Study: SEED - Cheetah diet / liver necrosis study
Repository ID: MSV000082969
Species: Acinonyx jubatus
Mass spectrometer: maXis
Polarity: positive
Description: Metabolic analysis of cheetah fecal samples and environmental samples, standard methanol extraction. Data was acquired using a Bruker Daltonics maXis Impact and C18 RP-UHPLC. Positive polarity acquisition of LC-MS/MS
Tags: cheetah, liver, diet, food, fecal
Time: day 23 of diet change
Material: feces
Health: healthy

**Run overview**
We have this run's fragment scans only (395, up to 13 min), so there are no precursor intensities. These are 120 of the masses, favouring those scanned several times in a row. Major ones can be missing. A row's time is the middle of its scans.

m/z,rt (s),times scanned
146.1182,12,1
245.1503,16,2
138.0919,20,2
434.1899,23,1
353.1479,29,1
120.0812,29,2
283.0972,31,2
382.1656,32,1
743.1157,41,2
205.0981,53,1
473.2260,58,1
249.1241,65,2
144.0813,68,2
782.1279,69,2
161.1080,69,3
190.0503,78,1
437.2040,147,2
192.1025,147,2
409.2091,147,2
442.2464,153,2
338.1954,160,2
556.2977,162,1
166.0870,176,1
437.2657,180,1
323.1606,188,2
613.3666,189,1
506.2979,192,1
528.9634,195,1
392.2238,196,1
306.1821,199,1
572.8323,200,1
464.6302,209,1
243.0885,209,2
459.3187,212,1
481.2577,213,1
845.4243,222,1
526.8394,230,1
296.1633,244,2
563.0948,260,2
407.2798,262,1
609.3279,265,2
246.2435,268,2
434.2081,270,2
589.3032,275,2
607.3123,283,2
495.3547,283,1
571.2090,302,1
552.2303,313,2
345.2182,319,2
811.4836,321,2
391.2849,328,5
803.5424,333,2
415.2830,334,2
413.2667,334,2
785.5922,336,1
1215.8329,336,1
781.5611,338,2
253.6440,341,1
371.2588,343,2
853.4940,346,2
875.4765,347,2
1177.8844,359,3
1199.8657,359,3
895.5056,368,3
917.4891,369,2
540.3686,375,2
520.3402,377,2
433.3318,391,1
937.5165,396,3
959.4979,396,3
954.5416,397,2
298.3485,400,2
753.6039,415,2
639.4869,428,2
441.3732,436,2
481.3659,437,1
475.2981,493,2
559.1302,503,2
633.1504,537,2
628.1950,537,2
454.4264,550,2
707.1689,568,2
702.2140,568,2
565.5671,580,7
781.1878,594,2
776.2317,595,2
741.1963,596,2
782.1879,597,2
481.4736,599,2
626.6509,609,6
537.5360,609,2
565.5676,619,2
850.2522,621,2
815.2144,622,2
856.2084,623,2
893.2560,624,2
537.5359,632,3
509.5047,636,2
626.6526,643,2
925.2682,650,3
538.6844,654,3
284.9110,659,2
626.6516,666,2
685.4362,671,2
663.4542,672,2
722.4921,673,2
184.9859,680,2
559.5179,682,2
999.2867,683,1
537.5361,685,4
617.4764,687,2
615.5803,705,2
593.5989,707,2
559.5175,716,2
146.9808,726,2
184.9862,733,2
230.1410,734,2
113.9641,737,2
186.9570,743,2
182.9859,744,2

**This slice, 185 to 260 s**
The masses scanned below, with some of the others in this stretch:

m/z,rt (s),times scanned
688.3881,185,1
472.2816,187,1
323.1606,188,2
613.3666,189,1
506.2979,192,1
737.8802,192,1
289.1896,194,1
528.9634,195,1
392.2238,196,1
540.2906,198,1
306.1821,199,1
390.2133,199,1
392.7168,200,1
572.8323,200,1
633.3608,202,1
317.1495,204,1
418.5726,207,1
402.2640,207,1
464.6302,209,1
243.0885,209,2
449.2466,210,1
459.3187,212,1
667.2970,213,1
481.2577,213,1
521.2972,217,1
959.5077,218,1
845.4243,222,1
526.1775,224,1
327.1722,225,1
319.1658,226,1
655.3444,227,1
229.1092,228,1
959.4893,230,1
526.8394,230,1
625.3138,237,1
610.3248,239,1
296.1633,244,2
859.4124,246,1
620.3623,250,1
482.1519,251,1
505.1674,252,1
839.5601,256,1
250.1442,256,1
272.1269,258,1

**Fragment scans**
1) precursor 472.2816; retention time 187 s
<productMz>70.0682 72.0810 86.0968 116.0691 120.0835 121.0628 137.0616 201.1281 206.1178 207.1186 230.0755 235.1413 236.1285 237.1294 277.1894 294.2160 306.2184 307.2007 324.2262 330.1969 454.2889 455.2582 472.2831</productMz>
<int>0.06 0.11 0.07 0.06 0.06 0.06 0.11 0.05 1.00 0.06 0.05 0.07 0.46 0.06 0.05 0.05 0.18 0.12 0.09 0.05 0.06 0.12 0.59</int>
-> Likely formula C26H37N3O5 ([M+H]+, ion C26H38N3O5+). Likely class: Phenols.
Candidates for C26H37N3O5 [M+H]+, with the chance of each: COc1cc(CCC(=O)NCCCCNCCCNC(=O)CCc2ccc(O)cc2)ccc1O (in silico) 0.12; COc1cc(CCC(=O)NCCCNCCCCNC(=O)CCc2ccc(O)cc2)ccc1O (in silico) 0.07; not listed 0.81

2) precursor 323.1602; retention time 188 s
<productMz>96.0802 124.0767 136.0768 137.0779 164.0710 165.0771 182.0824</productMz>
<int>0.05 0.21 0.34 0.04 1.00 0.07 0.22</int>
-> Best ion formula, uncertain: C16H23N2O5+.

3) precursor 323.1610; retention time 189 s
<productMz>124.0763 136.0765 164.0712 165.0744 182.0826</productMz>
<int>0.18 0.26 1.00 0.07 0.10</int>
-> Best ion formula, uncertain: C16H23N2O5+.

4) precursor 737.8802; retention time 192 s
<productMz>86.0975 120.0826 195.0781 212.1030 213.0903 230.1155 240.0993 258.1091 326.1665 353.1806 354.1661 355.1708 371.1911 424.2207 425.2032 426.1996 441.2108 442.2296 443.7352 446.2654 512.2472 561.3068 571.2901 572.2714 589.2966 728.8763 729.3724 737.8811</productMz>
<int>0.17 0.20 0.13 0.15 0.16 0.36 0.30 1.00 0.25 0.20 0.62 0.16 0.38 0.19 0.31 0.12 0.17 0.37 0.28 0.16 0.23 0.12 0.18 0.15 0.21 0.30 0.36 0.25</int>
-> Low-mass fragments fit 86.0975 C5H12N+. Formula: undetermined. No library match.

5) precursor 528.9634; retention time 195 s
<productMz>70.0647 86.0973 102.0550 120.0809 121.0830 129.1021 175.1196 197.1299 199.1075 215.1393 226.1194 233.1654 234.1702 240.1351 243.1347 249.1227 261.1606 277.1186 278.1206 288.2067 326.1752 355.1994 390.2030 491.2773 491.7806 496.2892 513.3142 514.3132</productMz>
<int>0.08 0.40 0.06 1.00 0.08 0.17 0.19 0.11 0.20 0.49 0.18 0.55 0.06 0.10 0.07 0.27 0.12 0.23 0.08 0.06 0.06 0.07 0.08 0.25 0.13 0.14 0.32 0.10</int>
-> Low-mass fragments fit 120.0809 C8H10N+, 102.0550 C4H8NO2+, 86.0973 C5H12N+, 70.0647 C4H8N+. Formula: undetermined. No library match.

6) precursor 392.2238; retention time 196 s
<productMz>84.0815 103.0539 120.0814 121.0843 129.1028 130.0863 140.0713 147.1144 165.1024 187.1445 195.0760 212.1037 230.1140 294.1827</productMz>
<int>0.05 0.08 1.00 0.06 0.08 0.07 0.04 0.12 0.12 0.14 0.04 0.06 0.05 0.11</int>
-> Low-mass fragments fit 120.0814 C8H10N+, 103.0539 C8H7+. Formula: undetermined. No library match.

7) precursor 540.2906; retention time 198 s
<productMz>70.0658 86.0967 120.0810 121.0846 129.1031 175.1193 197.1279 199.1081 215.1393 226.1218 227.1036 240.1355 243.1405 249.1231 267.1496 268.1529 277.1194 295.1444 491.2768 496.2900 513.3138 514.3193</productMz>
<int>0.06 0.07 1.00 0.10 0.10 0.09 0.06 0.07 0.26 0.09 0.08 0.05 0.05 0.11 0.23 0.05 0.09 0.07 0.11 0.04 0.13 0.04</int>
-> Low-mass fragments fit 129.1031 C6H13N2O+, 120.0810 C8H10N+, 86.0967 C5H12N+, 70.0658 C4H8N+. Formula: undetermined. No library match.

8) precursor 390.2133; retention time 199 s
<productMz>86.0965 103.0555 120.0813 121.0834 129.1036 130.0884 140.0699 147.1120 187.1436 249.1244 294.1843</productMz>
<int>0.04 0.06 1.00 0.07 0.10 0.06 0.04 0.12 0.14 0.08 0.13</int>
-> Low-mass fragments fit 129.1036 C6H13N2O+, 120.0813 C8H10N+, 103.0555 C8H7+. Formula: undetermined. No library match.

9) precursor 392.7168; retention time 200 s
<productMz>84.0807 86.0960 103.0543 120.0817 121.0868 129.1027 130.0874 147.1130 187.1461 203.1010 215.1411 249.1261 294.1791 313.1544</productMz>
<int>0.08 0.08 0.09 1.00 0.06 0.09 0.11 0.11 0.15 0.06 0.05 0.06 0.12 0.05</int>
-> Low-mass fragments fit 147.1130 C6H15N2O2+, 130.0874 C6H12NO2+, 120.0817 C8H10N+, 103.0543 C8H7+, 84.0807 C5H10N+. Formula: undetermined. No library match.

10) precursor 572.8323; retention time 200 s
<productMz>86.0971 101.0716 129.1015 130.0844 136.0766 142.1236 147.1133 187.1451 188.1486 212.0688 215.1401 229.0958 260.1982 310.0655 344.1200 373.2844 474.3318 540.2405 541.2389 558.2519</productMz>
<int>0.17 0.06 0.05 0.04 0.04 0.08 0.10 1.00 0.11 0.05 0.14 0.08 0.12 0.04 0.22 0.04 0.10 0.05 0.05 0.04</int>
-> Low-mass fragments fit 147.1133 C6H15N2O2+, 142.1236 C8H16NO+, 101.0716 C4H9N2O+, 86.0971 C5H12N+. Formula: undetermined. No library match.

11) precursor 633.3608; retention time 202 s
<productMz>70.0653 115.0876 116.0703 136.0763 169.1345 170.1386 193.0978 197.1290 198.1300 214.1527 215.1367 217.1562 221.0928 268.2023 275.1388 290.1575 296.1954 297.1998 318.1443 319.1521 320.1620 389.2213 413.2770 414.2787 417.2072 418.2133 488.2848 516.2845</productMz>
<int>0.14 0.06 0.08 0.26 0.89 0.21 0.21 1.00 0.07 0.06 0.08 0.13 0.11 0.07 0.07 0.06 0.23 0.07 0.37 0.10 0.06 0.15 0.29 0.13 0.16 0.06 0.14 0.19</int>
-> Likely formula C31H48N6O8 ([M+H]+, ion C31H49N6O8+). Likely class: Polypeptides.
Candidates for C31H48N6O8 [M+H]+, with the chance of each: CC(C)C(NC(=O)C(NC(=O)C(NC(=O)C1CCCN1C(=O)C(Cc1ccc(O)cc1)NC(=O)CN)C(C)C)C(C)C)C(=O)O (in silico) 0.22; not listed 0.78

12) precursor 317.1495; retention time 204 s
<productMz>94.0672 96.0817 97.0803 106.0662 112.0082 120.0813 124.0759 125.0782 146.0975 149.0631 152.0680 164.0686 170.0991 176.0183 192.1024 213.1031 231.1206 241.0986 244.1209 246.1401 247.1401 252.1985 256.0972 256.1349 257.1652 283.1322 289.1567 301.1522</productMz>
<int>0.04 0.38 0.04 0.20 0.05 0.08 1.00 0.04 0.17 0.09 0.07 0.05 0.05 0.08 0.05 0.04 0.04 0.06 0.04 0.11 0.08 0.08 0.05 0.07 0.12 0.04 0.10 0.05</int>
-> Likely formula C17H20N2O4 ([M+H]+, ion C17H21N2O4+). Likely class: Carboxylic acids and derivatives.

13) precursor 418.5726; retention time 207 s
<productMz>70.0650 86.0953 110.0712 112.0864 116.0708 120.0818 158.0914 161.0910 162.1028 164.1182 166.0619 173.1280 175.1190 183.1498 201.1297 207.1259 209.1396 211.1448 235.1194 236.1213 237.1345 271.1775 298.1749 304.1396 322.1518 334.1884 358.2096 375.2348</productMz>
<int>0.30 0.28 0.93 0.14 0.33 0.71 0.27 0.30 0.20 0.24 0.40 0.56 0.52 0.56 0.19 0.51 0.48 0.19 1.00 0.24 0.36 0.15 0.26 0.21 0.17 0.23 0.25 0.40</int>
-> Low-mass fragments fit 164.1182 C9H14N3+, 120.0818 C8H10N+, 116.0708 C5H10NO2+, 110.0712 C5H8N3+, 70.0650 C4H8N+. Formula: undetermined. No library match.

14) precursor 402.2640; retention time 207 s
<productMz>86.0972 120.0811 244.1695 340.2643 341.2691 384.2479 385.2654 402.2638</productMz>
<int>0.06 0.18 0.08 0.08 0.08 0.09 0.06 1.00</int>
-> Best ion formula, uncertain: C24H36NO4+.
Candidates for C24H35NO4 [M+H]+, with the chance of each: CC12CCC(O)CC1CCC1C2CCC2(C)C(O)(c3cccc[n+]3[O-])CCC12O 0.08; Aspochalasin D, CC1=CC2C=C(C)C(C)C3C(CC(C)C)N=C(O)C23C(=O)C=CC(O)C(O)CC1 0.05; Aspochalasin J, CC1=CC2C=C(C)C(C)C3C(CC(C)C)NC(=O)C23OC(=O)C=CC(O)CCC1 0.05; Amiaspochalasin B, CC1=CC2C3C(C)=CCCC(O)CC3C(=O)OC23C(=O)NC(CC(C)C)C3C1C 0.03; not listed 0.79

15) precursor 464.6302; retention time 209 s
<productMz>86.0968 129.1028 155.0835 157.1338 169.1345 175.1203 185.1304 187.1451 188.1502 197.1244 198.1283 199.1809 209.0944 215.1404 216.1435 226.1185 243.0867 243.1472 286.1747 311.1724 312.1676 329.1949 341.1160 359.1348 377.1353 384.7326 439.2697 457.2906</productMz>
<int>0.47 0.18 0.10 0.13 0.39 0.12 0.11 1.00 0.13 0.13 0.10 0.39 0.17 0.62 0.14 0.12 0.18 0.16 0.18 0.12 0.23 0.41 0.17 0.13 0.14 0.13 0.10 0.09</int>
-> Low-mass fragments fit 169.1345 C9H17N2O+, 86.0968 C5H12N+. Formula: undetermined. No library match.

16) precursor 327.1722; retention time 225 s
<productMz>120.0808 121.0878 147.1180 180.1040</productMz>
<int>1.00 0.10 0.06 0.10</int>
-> [M+H]+ of C19H22N2O3; a weak lead is COC(=O)C(Cc1ccccc1)NC(=O)C(N)Cc1ccccc1 or something close to it. Likely class: Carboxylic acids and derivatives.

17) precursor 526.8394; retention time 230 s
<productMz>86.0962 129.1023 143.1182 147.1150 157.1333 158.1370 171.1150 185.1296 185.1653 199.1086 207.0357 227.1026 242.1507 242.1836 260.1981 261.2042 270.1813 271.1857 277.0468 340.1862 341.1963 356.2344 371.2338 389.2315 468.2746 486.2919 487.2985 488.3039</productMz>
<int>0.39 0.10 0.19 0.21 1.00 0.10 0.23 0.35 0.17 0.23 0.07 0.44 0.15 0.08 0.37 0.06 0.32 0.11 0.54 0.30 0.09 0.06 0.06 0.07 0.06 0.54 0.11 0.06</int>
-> Low-mass fragments fit 86.0962 C5H12N+. Formula: undetermined. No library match.

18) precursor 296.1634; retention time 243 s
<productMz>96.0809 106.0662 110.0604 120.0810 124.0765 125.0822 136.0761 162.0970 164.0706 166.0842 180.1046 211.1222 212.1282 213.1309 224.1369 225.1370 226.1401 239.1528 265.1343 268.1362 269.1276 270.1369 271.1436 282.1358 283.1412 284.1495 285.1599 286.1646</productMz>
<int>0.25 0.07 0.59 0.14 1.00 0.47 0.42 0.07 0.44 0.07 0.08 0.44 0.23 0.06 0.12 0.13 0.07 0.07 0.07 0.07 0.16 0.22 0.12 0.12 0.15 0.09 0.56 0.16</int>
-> Low-mass fragments fit 124.0765 C7H10NO+, 120.0810 C8H10N+, 106.0662 C7H8N+, 96.0809 C6H10N+. Formula: undetermined. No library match.

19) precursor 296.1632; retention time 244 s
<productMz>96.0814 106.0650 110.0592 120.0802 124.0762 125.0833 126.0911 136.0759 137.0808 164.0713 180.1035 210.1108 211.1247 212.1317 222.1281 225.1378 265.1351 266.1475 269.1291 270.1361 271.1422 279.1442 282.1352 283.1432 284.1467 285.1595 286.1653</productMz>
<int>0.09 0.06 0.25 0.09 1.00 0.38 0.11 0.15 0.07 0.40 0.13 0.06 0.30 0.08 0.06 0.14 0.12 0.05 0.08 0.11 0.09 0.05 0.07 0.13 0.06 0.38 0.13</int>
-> Low-mass fragments fit 106.0650 C7H8N+, 96.0814 C6H10N+. Ranked ion formulas (unconfirmed): C12H27NO5P+, score 0.28. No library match.

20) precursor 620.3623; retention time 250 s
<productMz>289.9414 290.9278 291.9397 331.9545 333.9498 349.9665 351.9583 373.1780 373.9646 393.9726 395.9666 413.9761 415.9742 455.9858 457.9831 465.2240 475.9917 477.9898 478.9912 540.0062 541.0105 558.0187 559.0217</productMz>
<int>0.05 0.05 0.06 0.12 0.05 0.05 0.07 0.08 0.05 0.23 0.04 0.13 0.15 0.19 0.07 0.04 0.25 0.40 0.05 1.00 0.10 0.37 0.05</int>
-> Best ion formula, uncertain: C31H50N5O8+. This scan alone may not settle the call. Much of the strong signal is not assigned to this ion.

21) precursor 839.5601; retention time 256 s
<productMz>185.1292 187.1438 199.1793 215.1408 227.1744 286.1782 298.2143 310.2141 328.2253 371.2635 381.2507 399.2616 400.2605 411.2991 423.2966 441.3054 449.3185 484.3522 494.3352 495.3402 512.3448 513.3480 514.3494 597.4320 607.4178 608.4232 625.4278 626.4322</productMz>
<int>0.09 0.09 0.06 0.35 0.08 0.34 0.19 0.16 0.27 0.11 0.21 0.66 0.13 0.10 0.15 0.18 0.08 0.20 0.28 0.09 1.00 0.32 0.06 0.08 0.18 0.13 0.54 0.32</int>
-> Best ion formula, uncertain: C48H80NaO10+. This scan alone may not settle the call.
Candidates for C24H40O5 [2M+Na]+, with the chance of each: cholic acid, CC(CCC(=O)O)C1CCC2C3C(O)CC4CC(O)CCC4(C)C3CC(O)C12C 0.13; 3a,4b,12a-Trihydroxy-5b-cholanoic acid, CC(CCC(=O)O)C1CCC2C3CCC4C(O)C(O)CCC4(C)C3CC(O)C12C 0.03; not listed 0.84

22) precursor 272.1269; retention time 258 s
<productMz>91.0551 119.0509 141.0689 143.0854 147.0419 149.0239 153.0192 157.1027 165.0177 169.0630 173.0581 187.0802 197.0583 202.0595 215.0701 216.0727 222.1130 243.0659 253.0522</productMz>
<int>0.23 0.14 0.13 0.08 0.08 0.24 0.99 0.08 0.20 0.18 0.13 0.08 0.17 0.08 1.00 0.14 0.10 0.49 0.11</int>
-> Likely formula C14H19NO3 ([M+Na]+, ion C14H19NNaO3+). Likely class: Carboxylic acids and derivatives. This ion alone may not settle the call.

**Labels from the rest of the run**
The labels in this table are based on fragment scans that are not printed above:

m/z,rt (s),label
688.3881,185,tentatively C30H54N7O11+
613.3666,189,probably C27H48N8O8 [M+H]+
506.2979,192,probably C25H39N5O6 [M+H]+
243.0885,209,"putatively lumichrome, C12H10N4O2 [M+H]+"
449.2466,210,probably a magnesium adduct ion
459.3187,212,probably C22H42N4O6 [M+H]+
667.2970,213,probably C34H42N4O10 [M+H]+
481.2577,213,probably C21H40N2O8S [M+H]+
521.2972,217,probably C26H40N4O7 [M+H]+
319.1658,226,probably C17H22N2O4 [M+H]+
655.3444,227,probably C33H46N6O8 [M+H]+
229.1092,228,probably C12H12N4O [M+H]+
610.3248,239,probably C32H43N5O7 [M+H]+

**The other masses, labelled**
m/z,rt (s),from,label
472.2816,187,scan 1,probably C26H37N3O5 [M+H]+
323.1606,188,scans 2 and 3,tentatively C16H23N2O5+
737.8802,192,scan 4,not assigned
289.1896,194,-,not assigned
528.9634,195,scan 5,not assigned
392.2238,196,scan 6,not assigned
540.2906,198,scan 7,not assigned
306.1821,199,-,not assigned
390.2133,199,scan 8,not assigned
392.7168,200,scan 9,not assigned
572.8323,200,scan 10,not assigned
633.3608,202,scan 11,probably C31H48N6O8 [M+H]+
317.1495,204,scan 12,probably C17H20N2O4 [M+H]+
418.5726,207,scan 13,not assigned
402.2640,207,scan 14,tentatively C24H36NO4+
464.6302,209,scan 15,not assigned
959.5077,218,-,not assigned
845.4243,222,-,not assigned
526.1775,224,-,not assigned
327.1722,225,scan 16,"tentatively COC(=O)C(Cc1ccccc1)NC(=O)C(N)Cc1ccccc1 or an isomer, C19H22N2O3 [M+H]+"
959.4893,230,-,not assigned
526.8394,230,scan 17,not assigned
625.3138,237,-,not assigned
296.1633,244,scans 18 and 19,not assigned
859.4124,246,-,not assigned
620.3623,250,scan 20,tentatively C31H50N5O8+ (the spectrum may be mixed)
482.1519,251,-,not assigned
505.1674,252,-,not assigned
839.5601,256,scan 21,tentatively C48H80NaO10+
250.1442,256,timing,probably [M+H]+ of the molecule that gives 272.1269 (C14H19NO3)
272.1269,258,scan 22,probably C14H19NO3 [M+Na]+

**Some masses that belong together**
- At 258 s, 2 masses probably come from one molecule, C14H19NO3: 272.1269 [M+Na]+ and 250.1442 [M+H]+.